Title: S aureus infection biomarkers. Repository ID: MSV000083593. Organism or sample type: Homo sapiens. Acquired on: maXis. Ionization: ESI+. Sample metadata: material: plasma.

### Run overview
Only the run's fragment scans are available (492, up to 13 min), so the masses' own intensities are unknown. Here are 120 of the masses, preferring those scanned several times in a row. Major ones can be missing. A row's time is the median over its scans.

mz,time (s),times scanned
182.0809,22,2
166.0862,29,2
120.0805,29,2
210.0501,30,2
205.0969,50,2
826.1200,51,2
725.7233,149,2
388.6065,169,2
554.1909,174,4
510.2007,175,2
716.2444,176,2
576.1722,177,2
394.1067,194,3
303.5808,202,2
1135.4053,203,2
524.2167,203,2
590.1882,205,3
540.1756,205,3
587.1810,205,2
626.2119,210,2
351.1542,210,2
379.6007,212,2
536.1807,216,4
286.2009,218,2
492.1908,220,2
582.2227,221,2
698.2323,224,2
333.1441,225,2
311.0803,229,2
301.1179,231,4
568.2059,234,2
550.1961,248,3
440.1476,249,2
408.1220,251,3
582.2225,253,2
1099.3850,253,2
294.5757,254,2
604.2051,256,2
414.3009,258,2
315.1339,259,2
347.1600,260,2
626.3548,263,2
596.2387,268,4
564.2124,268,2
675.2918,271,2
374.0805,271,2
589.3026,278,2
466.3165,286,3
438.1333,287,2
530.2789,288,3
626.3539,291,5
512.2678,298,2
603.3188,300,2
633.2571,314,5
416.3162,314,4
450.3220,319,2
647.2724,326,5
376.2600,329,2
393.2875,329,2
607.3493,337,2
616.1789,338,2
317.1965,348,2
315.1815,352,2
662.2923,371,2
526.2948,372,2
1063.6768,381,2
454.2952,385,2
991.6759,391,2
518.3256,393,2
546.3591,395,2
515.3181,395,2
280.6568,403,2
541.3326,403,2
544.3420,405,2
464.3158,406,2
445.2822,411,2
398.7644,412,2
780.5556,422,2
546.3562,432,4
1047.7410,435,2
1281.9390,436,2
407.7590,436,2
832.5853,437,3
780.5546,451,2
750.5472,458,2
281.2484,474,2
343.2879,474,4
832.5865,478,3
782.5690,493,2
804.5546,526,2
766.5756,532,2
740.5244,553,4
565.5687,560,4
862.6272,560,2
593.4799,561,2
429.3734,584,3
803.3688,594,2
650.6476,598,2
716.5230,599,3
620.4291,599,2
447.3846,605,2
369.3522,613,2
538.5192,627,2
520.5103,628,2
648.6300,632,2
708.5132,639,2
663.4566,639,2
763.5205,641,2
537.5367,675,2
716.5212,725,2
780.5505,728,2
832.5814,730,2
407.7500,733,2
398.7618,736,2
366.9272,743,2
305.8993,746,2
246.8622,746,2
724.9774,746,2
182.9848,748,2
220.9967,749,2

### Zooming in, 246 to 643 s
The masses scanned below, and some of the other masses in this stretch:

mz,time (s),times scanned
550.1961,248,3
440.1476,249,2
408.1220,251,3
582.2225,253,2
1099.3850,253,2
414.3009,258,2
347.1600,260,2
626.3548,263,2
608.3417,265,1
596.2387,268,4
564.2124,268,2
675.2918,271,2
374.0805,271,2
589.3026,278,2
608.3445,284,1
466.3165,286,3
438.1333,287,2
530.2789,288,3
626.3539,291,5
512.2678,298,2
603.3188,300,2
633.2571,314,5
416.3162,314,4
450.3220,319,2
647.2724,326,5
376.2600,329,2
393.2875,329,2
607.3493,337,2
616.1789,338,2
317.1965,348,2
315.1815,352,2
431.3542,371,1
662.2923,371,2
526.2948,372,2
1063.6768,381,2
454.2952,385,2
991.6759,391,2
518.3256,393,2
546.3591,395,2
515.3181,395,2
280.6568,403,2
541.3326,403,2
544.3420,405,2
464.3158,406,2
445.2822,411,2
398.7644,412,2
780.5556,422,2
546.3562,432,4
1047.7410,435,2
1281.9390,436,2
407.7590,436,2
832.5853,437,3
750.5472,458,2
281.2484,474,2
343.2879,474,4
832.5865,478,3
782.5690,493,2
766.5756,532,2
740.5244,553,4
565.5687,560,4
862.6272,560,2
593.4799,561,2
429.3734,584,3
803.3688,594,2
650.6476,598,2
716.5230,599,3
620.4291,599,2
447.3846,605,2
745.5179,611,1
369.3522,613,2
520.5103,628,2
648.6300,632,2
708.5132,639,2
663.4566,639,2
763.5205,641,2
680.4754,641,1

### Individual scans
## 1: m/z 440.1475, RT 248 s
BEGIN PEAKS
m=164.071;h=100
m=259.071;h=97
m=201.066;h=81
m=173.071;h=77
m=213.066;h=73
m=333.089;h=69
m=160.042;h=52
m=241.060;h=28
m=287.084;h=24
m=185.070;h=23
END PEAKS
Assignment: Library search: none. Tentative formulas, best first: C23H26N3O2S2+ 0.09.

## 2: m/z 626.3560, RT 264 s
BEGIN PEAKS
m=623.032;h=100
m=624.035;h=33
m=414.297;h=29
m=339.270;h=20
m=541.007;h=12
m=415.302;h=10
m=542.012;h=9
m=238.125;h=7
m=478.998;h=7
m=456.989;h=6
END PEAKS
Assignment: Ion formula C32H52NO11+; adduct and structure open. Much of the strong signal is not assigned to this ion.

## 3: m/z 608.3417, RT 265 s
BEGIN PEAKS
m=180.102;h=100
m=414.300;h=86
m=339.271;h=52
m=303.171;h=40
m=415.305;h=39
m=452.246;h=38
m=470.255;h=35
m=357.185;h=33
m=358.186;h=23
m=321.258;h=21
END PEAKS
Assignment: Ion formula probably C32H50NO10+. Another ion of the same compound would help confirm this.
Peak assignments:
180.102 C10H14NO2+
321.258 C24H33+
339.271 C24H35O+
358.186 C17H28NO7+
414.300 C26H40NO3+
452.246 C20H38NO10+

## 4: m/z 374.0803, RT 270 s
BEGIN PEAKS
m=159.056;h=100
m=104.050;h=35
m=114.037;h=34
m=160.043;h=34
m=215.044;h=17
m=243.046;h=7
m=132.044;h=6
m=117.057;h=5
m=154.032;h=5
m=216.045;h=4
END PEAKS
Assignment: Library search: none. Tentative formulas, best first: C17H16N3O5S+ 0.39.

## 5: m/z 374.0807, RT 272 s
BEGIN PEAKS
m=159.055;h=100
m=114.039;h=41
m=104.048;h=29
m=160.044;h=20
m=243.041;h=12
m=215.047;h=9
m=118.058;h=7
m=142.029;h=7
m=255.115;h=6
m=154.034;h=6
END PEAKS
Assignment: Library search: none. Tentative formulas, best first: C17H16N3O5S+ 0.53. Top candidate: [M+H]+ of C17H15N3O5S. If C17H16N3O5S+: fragment formulas: 255.115 C15H15N2O2+, 160.044 C6H10NO2S+, 159.055 C9H7N2O+, 154.034 C7H8NOS+, 114.039 C5H8NS+.

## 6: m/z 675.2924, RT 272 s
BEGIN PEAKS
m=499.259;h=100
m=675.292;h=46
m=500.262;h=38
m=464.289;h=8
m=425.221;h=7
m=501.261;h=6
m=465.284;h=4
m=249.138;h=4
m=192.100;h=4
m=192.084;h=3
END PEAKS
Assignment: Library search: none. No formula scored well. Mass differences fit C6H8O6 to 499.259.

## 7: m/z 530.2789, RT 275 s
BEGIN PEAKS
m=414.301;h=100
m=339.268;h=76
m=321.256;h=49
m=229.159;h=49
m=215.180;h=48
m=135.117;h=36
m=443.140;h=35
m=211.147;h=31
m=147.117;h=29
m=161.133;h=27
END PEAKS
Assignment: [M+H]+ of C26H43NO8S; best candidate, uncertain: glycodeoxycholic acid 3-sulfate, CC(CCC(=O)NCC(=O)O)C1CCC2C3CCC4CC(OS(=O)(=O)O)CCC4(C)C3CC(O)C12C.
Peak assignments:
135.117 C10H15+
147.117 C11H15+
161.133 C12H17+
211.147 C16H19+
215.180 C16H23+
229.159 C16H21O+
321.256 C24H33+
339.268 C24H35O+
414.301 C23H44NO3S+
Chance of each structure for C26H43NO8S [M+H]+:
glycodeoxycholic acid 3-sulfate, CC(CCC(=O)NCC(=O)O)C1CCC2C3CCC4CC(OS(=O)(=O)O)CCC4(C)C3CC(O)C12C, p=54%
CC(CCC(=O)NCC(=O)O)C1CCC2C3C(O)CC4CC(OS(=O)(=O)O)CCC4(C)C3CCC12C, p=9%
glycochenodeoxycholic acid 7-sulfate, CC(CCC(=O)NCC(=O)O)C1CCC2C3C(OS(=O)(=O)O)CC4CC(O)CCC4(C)C3CCC12C, p=5%
not listed, p=32%

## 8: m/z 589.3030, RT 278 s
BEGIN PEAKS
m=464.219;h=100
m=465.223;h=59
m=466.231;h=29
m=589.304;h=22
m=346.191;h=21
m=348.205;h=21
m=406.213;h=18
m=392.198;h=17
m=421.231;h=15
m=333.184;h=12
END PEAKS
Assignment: Ion C33H41N4O6+, likely [M+H]+ of C33H40N4O6; structure open. Class: Tetrapyrroles and derivatives.
Peak assignments:
346.191 C22H24N3O+
466.231 C26H32N3O5+
589.304 C33H41N4O6+ precursor
Chance of each structure for C33H40N4O6 [M+H]+:
CC=C1C(=CC2=NC(=Cc3[nH]c(CC4NC(=O)C(CC)=C4C)c(C)c3CCC(=O)O)C(CCC(=O)O)=C2C)NC(=O)C1C (in silico), p=13%
not listed, p=87%

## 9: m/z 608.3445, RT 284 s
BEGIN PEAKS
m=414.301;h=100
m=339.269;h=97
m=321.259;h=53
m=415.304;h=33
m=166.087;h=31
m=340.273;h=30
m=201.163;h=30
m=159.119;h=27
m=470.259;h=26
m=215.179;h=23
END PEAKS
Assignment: [M+H-H2O]+ of C32H51NO11; a weak lead is Glycochenodeoxycholic acid 3-glucuronide, CC(CCC(=O)NCC(=O)O)C1CCC2C3C(O)CC4CC(OC5OC(C(=O)O)C(O)C(O)C5O)CCC4(C)C3CCC12C or something close to it.
Peak assignments:
159.119 C12H15+
166.087 C9H12NO2+
201.163 C15H21+
215.179 C16H23+
321.259 C24H33+
339.269 C24H35O+
414.301 C26H40NO3+
Chance of each structure for C32H51NO11 [M+H-H2O]+:
Glycochenodeoxycholic acid 3-glucuronide, CC(CCC(=O)NCC(=O)O)C1CCC2C3C(O)CC4CC(OC5OC(C(=O)O)C(O)C(O)C5O)CCC4(C)C3CCC12C, p=36%
not listed, p=64%

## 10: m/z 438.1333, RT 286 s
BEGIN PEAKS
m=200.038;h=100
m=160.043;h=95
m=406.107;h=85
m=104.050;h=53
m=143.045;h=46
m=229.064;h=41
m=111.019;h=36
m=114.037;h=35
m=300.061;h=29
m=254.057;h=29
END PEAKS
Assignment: Ion C19H24N3O7S+, likely [M+H]+ of C19H23N3O7S; structure open.
Peak assignments:
104.050 C7H6N+
111.019 C4H3N2O2+
114.037 C5H8NS+
143.045 C5H7N2O3+
160.043 C6H10NO2S+
200.038 C8H10NO3S+
300.061 C14H10N3O5+
406.107 C18H20N3O6S+ (CH4O lost)

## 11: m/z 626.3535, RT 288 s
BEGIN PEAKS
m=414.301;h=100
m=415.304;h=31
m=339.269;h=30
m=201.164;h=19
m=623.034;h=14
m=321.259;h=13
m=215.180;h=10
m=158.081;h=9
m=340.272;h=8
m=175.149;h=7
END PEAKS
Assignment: [M+H]+ of C32H51NO11; a weak lead is Glycochenodeoxycholic acid 3-glucuronide, CC(CCC(=O)NCC(=O)O)C1CCC2C3C(O)CC4CC(OC5OC(C(=O)O)C(O)C(O)C5O)CCC4(C)C3CCC12C or something close to it. Class: Steroids and steroid derivatives.
Peak assignments:
158.081 C7H12NO3+
175.149 C13H19+
201.164 C15H21+
215.180 C16H23+
321.259 C24H33+
339.269 C24H35O+
414.301 C26H40NO3+
Chance of each structure for C32H51NO11 [M+H]+:
Glycochenodeoxycholic acid 3-glucuronide, CC(CCC(=O)NCC(=O)O)C1CCC2C3C(O)CC4CC(OC5OC(C(=O)O)C(O)C(O)C5O)CCC4(C)C3CCC12C, p=47%
CC(CCC(=O)NCC(=O)O)C1CCC2C3CCC4CC(OC5OC(C(=O)O)C(O)C(O)C5O)CCC4(C)C3CC(O)C12C (in silico), p=5%
not listed, p=48%

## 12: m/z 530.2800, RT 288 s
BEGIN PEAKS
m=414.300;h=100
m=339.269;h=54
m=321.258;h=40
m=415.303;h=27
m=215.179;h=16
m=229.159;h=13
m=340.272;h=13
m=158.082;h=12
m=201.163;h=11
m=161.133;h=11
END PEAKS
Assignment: [M+H]+ of C26H43NO8S; best candidate, uncertain: glycodeoxycholic acid 3-sulfate, CC(CCC(=O)NCC(=O)O)C1CCC2C3CCC4CC(OS(=O)(=O)O)CCC4(C)C3CC(O)C12C. Class: Steroids and steroid derivatives.
Peak assignments:
158.082 C7H12NO3+
161.133 C12H17+
201.163 C15H21+
215.179 C16H23+
229.159 C16H21O+
414.300 C23H44NO3S+
Chance of each structure for C26H43NO8S [M+H]+:
glycodeoxycholic acid 3-sulfate, CC(CCC(=O)NCC(=O)O)C1CCC2C3CCC4CC(OS(=O)(=O)O)CCC4(C)C3CC(O)C12C, p=56%
CC(CCC(=O)NCC(=O)O)C1CCC2C3C(O)CC4CC(OS(=O)(=O)O)CCC4(C)C3CCC12C, p=9%
glycochenodeoxycholic acid 7-sulfate, CC(CCC(=O)NCC(=O)O)C1CCC2C3C(OS(=O)(=O)O)CC4CC(O)CCC4(C)C3CCC12C, p=5%
not listed, p=30%

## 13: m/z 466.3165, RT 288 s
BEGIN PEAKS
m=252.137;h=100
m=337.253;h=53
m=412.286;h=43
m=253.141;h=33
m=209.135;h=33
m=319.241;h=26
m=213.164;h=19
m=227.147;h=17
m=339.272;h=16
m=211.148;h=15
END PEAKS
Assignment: glycocholic acid, CC(CCC(=O)NCC(=O)O)C1CCC2C3C(O)CC4CC(O)CCC4(C)C3CC(O)C12C or a close isomer (C26H43NO6, [M+H]+).
Peak assignments:
209.135 C16H17+
211.148 C16H19+
213.164 C16H21+
252.137 C17H18NO+
319.241 C24H31+
337.253 C24H33O+
339.272 C24H35O+
412.286 C26H38NO3+ (3 H2O lost)
Chance of each structure for C26H43NO6 [M+H]+:
glycocholic acid, CC(CCC(=O)NCC(=O)O)C1CCC2C3C(O)CC4CC(O)CCC4(C)C3CC(O)C12C, p=47%
CC(CCC(=O)NCC(=O)O)C1CCC2C3(O)CCC4CC(O)CCC4(C)C3CC(O)C12C, p=12%
not listed, p=41%

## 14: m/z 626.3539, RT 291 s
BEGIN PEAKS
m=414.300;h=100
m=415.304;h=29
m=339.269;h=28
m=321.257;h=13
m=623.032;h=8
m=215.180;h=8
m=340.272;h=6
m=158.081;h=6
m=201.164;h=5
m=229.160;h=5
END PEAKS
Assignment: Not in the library, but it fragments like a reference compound (CC(CCC(=O)O)C1CCC2C3CCC4CC(OC5OC(C(=O)O)C(O)C(O)C5O)CCC4(C)C3CC(O)C12C) offset by +57.0215 = +C2H3NO. So [M+H]+ of C32H51NO11. The link is tentative.
Peak assignments:
201.164 C15H21+
215.180 C16H23+
229.160 C16H21O+
321.257 C24H33+
339.269 C24H35O+
414.300 C26H40NO3+

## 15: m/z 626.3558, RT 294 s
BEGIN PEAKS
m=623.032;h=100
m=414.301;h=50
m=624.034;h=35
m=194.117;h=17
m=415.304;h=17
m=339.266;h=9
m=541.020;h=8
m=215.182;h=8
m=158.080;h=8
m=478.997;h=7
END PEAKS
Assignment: Ion formula probably C32H52NO11+. Much of the strong signal is not assigned to this ion.

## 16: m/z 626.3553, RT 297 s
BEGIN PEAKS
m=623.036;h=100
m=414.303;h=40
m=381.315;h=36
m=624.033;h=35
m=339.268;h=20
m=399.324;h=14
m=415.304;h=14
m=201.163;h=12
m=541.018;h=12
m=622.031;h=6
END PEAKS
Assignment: Ion formula C32H52NO11+; adduct and structure open. A better scan would help confirm this. Much of the strong signal is not assigned to this ion.

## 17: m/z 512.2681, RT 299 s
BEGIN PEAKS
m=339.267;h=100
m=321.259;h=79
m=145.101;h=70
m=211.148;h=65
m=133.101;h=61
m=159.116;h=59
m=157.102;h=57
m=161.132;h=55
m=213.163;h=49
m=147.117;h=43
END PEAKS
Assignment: Ion formula probably C26H42NO7S+.
Peak assignments:
133.101 C10H13+
145.101 C11H13+
147.117 C11H15+
157.102 C12H13+
159.116 C12H15+
161.132 C12H17+
211.148 C16H19+
213.163 C16H21+
339.267 C24H35O+

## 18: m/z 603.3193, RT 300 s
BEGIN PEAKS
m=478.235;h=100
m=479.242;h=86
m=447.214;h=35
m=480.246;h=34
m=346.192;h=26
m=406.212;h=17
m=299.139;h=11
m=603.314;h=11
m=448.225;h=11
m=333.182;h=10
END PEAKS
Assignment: Ion C34H43N4O6+, likely [M+H]+ of C34H42N4O6; structure open.
Peak assignments:
299.139 C17H19N2O3+
346.192 C22H24N3O+
447.214 C28H31O5+
479.242 C29H35O6+
603.314 C34H43N4O6+ precursor

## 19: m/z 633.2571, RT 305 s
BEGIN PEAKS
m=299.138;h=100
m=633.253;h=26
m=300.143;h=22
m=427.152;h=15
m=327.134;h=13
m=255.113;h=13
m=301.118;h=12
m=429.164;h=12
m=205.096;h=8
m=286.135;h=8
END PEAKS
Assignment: Ion formula probably C33H37N4O9+.
Peak assignments:
255.113 C15H15N2O2+
286.135 C19H16N3+
633.253 C33H37N4O9+ precursor

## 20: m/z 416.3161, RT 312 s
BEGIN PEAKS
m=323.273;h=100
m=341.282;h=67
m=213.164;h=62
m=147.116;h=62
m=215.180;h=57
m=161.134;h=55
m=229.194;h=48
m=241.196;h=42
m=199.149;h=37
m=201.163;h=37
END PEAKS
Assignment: [M+H-H2O]+ of C26H43NO4; probably Glycolithocholic acid, CC(CCC(=O)NCC(=O)O)C1CCC2C3CCC4CC(O)CCC4(C)C3CCC12C or a near isomer. Class: Steroids and steroid derivatives.
Peak assignments:
147.116 C11H15+
161.134 C12H17+
199.149 C15H19+
201.163 C15H21+
213.164 C16H21+
215.180 C16H23+
229.194 C17H25+
241.196 C18H25+
323.273 C24H35+ (C2H7NO3 lost)
341.282 C24H37O+ (C2H5NO2 lost)
Chance of each structure:
Glycolithocholic acid, CC(CCC(=O)NCC(=O)O)C1CCC2C3CCC4CC(O)CCC4(C)C3CCC12C as [M+H-H2O]+, p=31%
CC(CCC(=O)NCC(=O)O)C1CCC2C3CCC4CC=CCC4(C)C3CCC12C as [M+H]+ (in silico), p=3%
not listed, p=66%

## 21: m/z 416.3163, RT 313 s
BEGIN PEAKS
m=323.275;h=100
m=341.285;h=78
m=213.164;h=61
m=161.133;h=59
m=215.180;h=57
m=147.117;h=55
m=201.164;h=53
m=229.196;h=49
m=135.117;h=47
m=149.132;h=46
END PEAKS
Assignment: [M+H-H2O]+ of C26H43NO4; probably Glycolithocholic acid, CC(CCC(=O)NCC(=O)O)C1CCC2C3CCC4CC(O)CCC4(C)C3CCC12C or a near isomer.
Peak assignments:
135.117 C10H15+
147.117 C11H15+
149.132 C11H17+
161.133 C12H17+
201.164 C15H21+
213.164 C16H21+
215.180 C16H23+
229.196 C17H25+
323.275 C24H35+ (C2H7NO3 lost)
341.285 C24H37O+ (C2H5NO2 lost)
Chance of each structure:
Glycolithocholic acid, CC(CCC(=O)NCC(=O)O)C1CCC2C3CCC4CC(O)CCC4(C)C3CCC12C as [M+H-H2O]+, p=31%
CC(CCC(=O)NCC(=O)O)C1CCC2C3CCC4CC=CCC4(C)C3CCC12C as [M+H]+ (in silico), p=3%
not listed, p=66%

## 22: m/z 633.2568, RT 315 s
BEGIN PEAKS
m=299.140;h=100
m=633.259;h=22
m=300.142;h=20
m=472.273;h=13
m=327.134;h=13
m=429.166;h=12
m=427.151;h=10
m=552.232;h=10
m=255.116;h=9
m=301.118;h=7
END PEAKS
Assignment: Ion formula probably C33H37N4O9+.
Peak assignments:
299.140 C17H19N2O3+
552.232 C29H34N3O8+ (C4H3NO lost)
633.259 C33H37N4O9+ precursor

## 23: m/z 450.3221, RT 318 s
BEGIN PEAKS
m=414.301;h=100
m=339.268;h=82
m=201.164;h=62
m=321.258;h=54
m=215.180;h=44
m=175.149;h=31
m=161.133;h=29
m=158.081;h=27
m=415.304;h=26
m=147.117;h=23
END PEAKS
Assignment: [M+H]+ of C26H43NO5, probably Glycoursodeoxycholic acid, CC(CCC(=O)NCC(=O)O)C1CCC2C3C(O)CC4CC(O)CCC4(C)C3CCC12C.
Peak assignments:
147.117 C11H15+
158.081 C7H12NO3+
161.133 C12H17+
175.149 C13H19+
201.164 C15H21+
215.180 C16H23+
321.258 C24H33+
339.268 C24H35O+
414.301 C26H40NO3+ (2 H2O lost)
Chance of each structure for C26H43NO5 [M+H]+:
Glycoursodeoxycholic acid, CC(CCC(=O)NCC(=O)O)C1CCC2C3C(O)CC4CC(O)CCC4(C)C3CCC12C, p=84%
glycodeoxycholic acid, CC(CCC(=O)NCC(=O)O)C1CCC2C3CCC4CC(O)CCC4(C)C3CC(O)C12C, p=3%
not listed, p=13%

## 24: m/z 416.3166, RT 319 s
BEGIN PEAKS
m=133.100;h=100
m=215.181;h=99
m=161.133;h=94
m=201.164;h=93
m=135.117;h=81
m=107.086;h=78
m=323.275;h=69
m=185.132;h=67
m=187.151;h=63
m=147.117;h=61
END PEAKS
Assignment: Ion formula probably C26H42NO3+. Class: Steroids and steroid derivatives.
Peak assignments:
107.086 C8H11+
133.100 C10H13+
135.117 C10H15+
147.117 C11H15+
161.133 C12H17+
185.132 C14H17+
187.151 C14H19+
201.164 C15H21+
215.181 C16H23+
323.275 C24H35+ (C2H7NO3 lost)

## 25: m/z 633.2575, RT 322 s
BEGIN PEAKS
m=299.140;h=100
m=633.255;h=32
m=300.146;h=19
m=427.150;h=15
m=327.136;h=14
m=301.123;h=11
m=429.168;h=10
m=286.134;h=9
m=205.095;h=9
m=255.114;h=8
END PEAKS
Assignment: Ion formula probably C33H37N4O9+.
Peak assignments:
255.114 C15H15N2O2+
286.134 C19H16N3+
633.255 C33H37N4O9+ precursor

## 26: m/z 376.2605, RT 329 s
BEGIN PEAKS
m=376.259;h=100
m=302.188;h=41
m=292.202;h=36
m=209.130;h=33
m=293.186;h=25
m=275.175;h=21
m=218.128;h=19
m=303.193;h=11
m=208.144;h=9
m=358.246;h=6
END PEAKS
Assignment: [M+H]+ of C21H33N3O3; best candidate, uncertain: CC(C)(C)C(=O)Nc1cc(NC(=O)C(C)(C)C)cc(NC(=O)C(C)(C)C)c1.
Peak assignments:
208.144 C11H18N3O+
209.130 C11H17N2O2+
218.128 C12H16N3O+
275.175 C16H23N2O2+
292.202 C16H26N3O2+ (C5H8O lost)
293.186 C16H25N2O3+ (C5H9N lost)
302.188 C17H24N3O2+ (C4H10O lost)
358.246 C21H32N3O2+ (H2O lost)
376.259 C21H34N3O3+ precursor
Chance of each structure for C21H33N3O3 [M+H]+:
CC(C)(C)C(=O)Nc1cc(NC(=O)C(C)(C)C)cc(NC(=O)C(C)(C)C)c1, p=70%
not listed, p=30%

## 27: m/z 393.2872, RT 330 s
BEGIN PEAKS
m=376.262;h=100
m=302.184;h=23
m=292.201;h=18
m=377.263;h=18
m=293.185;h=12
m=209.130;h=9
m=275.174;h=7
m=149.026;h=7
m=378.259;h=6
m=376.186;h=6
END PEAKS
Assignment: Elutes with scan 26, and together they fit one molecule, C21H33N3O3, as [M+H]+ there and [M+NH4]+ here. [M+NH4]+ of C21H33N3O3; best candidate, uncertain: CC(C)(C)C(=O)Nc1cc(NC(=O)C(C)(C)C)cc(NC(=O)C(C)(C)C)c1. Class: Benzene and substituted derivatives.
Peak assignments:
275.174 C16H23N2O2+
292.201 C16H26N3O2+
293.185 C16H25N2O3+
376.262 C21H34N3O3+ (NH3 lost)
Chance of each structure for C21H33N3O3 [M+NH4]+:
CC(C)(C)C(=O)Nc1cc(NC(=O)C(C)(C)C)cc(NC(=O)C(C)(C)C)c1, p=66%
N-[3,5-bis(2-methylbutanoylamino)phenyl]-2-methylbutanamide, CCC(C)C(=O)Nc1cc(NC(=O)C(C)CC)cc(NC(=O)C(C)CC)c1, p=5%
not listed, p=29%

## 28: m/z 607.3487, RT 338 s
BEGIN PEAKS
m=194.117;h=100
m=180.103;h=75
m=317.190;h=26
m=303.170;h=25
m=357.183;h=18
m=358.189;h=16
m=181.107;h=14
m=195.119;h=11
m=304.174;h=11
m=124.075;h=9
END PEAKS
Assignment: Ion C34H47N4O6+, likely [M+H]+ of C34H46N4O6; structure open.
Peak assignments:
124.075 C7H10NO+
180.103 C10H14NO2+
194.117 C11H16NO2+
317.190 C23H25O+

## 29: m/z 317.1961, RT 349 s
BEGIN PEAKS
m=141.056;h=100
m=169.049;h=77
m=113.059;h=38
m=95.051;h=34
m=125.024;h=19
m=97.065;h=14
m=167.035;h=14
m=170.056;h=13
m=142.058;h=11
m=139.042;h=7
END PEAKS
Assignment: Ion C16H29O6+, likely [M+H]+ of C16H28O6; structure open.
Peak assignments:
95.051 C6H7O+
97.065 C6H9O+
113.059 C6H9O2+
125.024 C6H5O3+
141.056 C7H9O3+
167.035 C8H7O4+
169.049 C8H9O4+

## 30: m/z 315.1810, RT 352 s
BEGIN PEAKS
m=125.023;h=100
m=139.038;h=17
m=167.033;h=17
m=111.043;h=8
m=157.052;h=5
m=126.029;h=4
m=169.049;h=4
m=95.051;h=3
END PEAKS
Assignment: Ion formula probably C16H27O6+.
Peak assignments:
111.043 C6H7O2+
125.023 C6H5O3+
139.038 C7H7O3+
167.033 C8H7O4+

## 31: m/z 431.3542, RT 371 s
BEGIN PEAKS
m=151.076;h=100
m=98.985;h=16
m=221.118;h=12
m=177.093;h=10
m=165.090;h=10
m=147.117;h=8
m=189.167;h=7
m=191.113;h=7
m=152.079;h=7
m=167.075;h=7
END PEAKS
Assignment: Ion formula probably C28H47O3+.
Peak assignments:
147.117 C11H15+
151.076 C9H11O2+
165.090 C10H13O2+
177.093 C11H13O2+
221.118 C13H17O3+
Chance of each structure for C28H46O3 [M+H]+:
Cc1c(O)cc2c(c1C)OC(C)(C(=O)CCC(C)CCCC(C)CCCC(C)C)CC2 (in silico), p=8%
Cc1c(O)cc2c(c1C)OC(C)(CCCC(C)CCCC(C)CCCC(C)C)CC2=O, p=5%
Cc1cc(O)c(C=O)c2c1OC(C)(CCCC(C)CCCC(C)CCCC(C)C)CC2, p=4%
Cc1c(O)cc2c(c1C)OC(C)(CCCC(C)CCCC(C)CCCC(C)C=O)CC2 (in silico), p=3%
not listed, p=80%

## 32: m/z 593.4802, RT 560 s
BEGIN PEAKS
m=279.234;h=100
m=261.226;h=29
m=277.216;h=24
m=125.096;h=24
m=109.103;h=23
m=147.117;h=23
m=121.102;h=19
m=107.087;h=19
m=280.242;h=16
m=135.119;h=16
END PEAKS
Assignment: Ion formula probably C36H65O6+.
Peak assignments:
107.087 C8H11+
109.103 C8H13+
121.102 C9H13+
125.096 C8H13O+
135.119 C10H15+
147.117 C11H15+
277.216 C18H29O2+
279.234 C18H31O2+

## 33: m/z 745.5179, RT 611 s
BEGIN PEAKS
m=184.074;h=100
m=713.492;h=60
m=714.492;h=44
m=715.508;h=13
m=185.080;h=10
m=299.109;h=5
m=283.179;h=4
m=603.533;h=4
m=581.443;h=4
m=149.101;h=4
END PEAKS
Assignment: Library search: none. No formula scored well. Mass differences fit CH2O to 715.508, CH4O to 713.492.

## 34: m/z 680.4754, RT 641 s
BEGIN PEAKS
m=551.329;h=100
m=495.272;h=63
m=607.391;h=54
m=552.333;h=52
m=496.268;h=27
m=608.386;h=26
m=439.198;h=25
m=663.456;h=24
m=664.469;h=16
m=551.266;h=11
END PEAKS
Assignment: Ion formula probably C42H67NO4P+.
Peak assignments:
495.272 C30H40O4P+
551.329 C34H48O4P+
607.391 C38H56O4P+ (C4H11N lost)
608.386 C37H55NO4P+ (C5H12 lost)
663.456 C42H64O4P+ (NH3 lost)

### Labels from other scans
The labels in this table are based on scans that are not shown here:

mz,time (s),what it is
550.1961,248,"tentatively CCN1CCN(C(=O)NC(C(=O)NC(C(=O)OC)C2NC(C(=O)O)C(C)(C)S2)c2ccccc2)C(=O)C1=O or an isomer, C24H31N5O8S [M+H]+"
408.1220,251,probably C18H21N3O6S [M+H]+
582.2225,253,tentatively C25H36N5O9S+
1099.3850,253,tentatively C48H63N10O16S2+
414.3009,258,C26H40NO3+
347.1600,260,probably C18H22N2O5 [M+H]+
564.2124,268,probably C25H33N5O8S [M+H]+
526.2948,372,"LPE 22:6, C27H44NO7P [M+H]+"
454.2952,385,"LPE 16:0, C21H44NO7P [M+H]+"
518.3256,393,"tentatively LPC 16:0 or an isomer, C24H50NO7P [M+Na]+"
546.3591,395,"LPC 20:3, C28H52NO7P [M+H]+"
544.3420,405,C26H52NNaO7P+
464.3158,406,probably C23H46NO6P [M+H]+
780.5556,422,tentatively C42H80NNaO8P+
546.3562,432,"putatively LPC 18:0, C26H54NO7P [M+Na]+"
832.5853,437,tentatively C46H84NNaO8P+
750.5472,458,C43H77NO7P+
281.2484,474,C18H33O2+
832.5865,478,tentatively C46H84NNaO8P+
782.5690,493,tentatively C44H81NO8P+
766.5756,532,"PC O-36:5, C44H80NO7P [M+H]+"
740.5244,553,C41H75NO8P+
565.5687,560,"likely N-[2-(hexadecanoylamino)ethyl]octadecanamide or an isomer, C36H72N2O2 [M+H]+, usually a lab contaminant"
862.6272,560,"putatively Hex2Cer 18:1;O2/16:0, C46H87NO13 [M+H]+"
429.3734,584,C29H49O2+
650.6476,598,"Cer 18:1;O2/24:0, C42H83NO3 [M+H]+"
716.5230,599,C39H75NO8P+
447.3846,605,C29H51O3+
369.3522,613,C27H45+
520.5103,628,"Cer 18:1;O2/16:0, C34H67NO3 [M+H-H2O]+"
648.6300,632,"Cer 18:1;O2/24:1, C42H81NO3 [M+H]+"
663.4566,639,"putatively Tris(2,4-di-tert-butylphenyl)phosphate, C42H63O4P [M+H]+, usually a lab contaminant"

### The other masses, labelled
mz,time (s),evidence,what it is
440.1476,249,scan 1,no label
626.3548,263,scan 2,probably C32H52NO11+ (the spectrum may be mixed)
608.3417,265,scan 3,tentatively C32H50NO10+
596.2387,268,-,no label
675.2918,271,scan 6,no label
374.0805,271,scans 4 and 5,no label
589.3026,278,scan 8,probably C33H40N4O6 [M+H]+
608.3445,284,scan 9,"tentatively Glycochenodeoxycholic acid 3-glucuronide or an isomer, C32H51NO11 [M+H-H2O]+"
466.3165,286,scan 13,"glycocholic acid or an isomer, C26H43NO6 [M+H]+"
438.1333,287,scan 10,probably C19H23N3O7S [M+H]+
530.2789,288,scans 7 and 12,"tentatively glycodeoxycholic acid 3-sulfate, C26H43NO8S [M+H]+"
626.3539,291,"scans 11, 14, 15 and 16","tentatively Glycochenodeoxycholic acid 3-glucuronide or an isomer, C32H51NO11 [M+H]+"
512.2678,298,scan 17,tentatively C26H42NO7S+
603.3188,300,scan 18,probably C34H42N4O6 [M+H]+
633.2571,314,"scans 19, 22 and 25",tentatively C33H37N4O9+
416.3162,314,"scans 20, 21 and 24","likely Glycolithocholic acid or an isomer, C26H43NO4 [M+H-H2O]+"
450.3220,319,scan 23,"likely Glycoursodeoxycholic acid, C26H43NO5 [M+H]+"
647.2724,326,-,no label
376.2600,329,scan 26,"tentatively CC(C)(C)C(=O)Nc1cc(NC(=O)C(C)(C)C)cc(NC(=O)C(C)(C)C)c1, C21H33N3O3 [M+H]+, usually a lab contaminant"
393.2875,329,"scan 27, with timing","probably [M+NH4]+ of the molecule that gives 376.2600 (C21H33N3O3), usually a lab contaminant"
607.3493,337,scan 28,probably C34H46N4O6 [M+H]+
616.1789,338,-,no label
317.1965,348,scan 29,probably C16H28O6 [M+H]+
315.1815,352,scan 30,tentatively C16H27O6+
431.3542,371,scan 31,tentatively C28H47O3+
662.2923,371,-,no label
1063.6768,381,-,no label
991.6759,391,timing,probably [2M+H]+ of the molecule that gives 518.3256 (tentatively LPC 16:0 or an isomer)
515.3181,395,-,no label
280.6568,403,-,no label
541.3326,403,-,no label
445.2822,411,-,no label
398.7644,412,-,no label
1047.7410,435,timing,probably [2M+H]+ of the molecule that gives 546.3562 (putatively LPC 18:0)
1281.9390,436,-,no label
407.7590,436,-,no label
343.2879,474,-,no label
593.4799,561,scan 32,tentatively C36H65O6+
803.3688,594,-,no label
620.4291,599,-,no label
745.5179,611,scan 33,no label
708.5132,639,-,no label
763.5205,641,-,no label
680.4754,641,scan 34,tentatively C42H67NO4P+

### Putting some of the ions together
- At 329 s, 2 masses probably come from one molecule, tentatively CC(C)(C)C(=O)Nc1cc(NC(=O)C(C)(C)C)cc(NC(=O)C(C)(C)C)c1 (C21H33N3O3), usually a lab contaminant: 376.2600 [M+H]+ and 393.2875 [M+NH4]+.
- At 393 s, 2 masses probably come from one molecule, tentatively LPC 16:0 or an isomer (C24H50NO7P): 518.3256 [M+Na]+ and 991.6759 [2M+H]+.
- At 432 s, 2 masses probably come from one molecule, putatively LPC 18:0 (C26H54NO7P): 546.3562 [M+Na]+ and 1047.7410 [2M+H]+.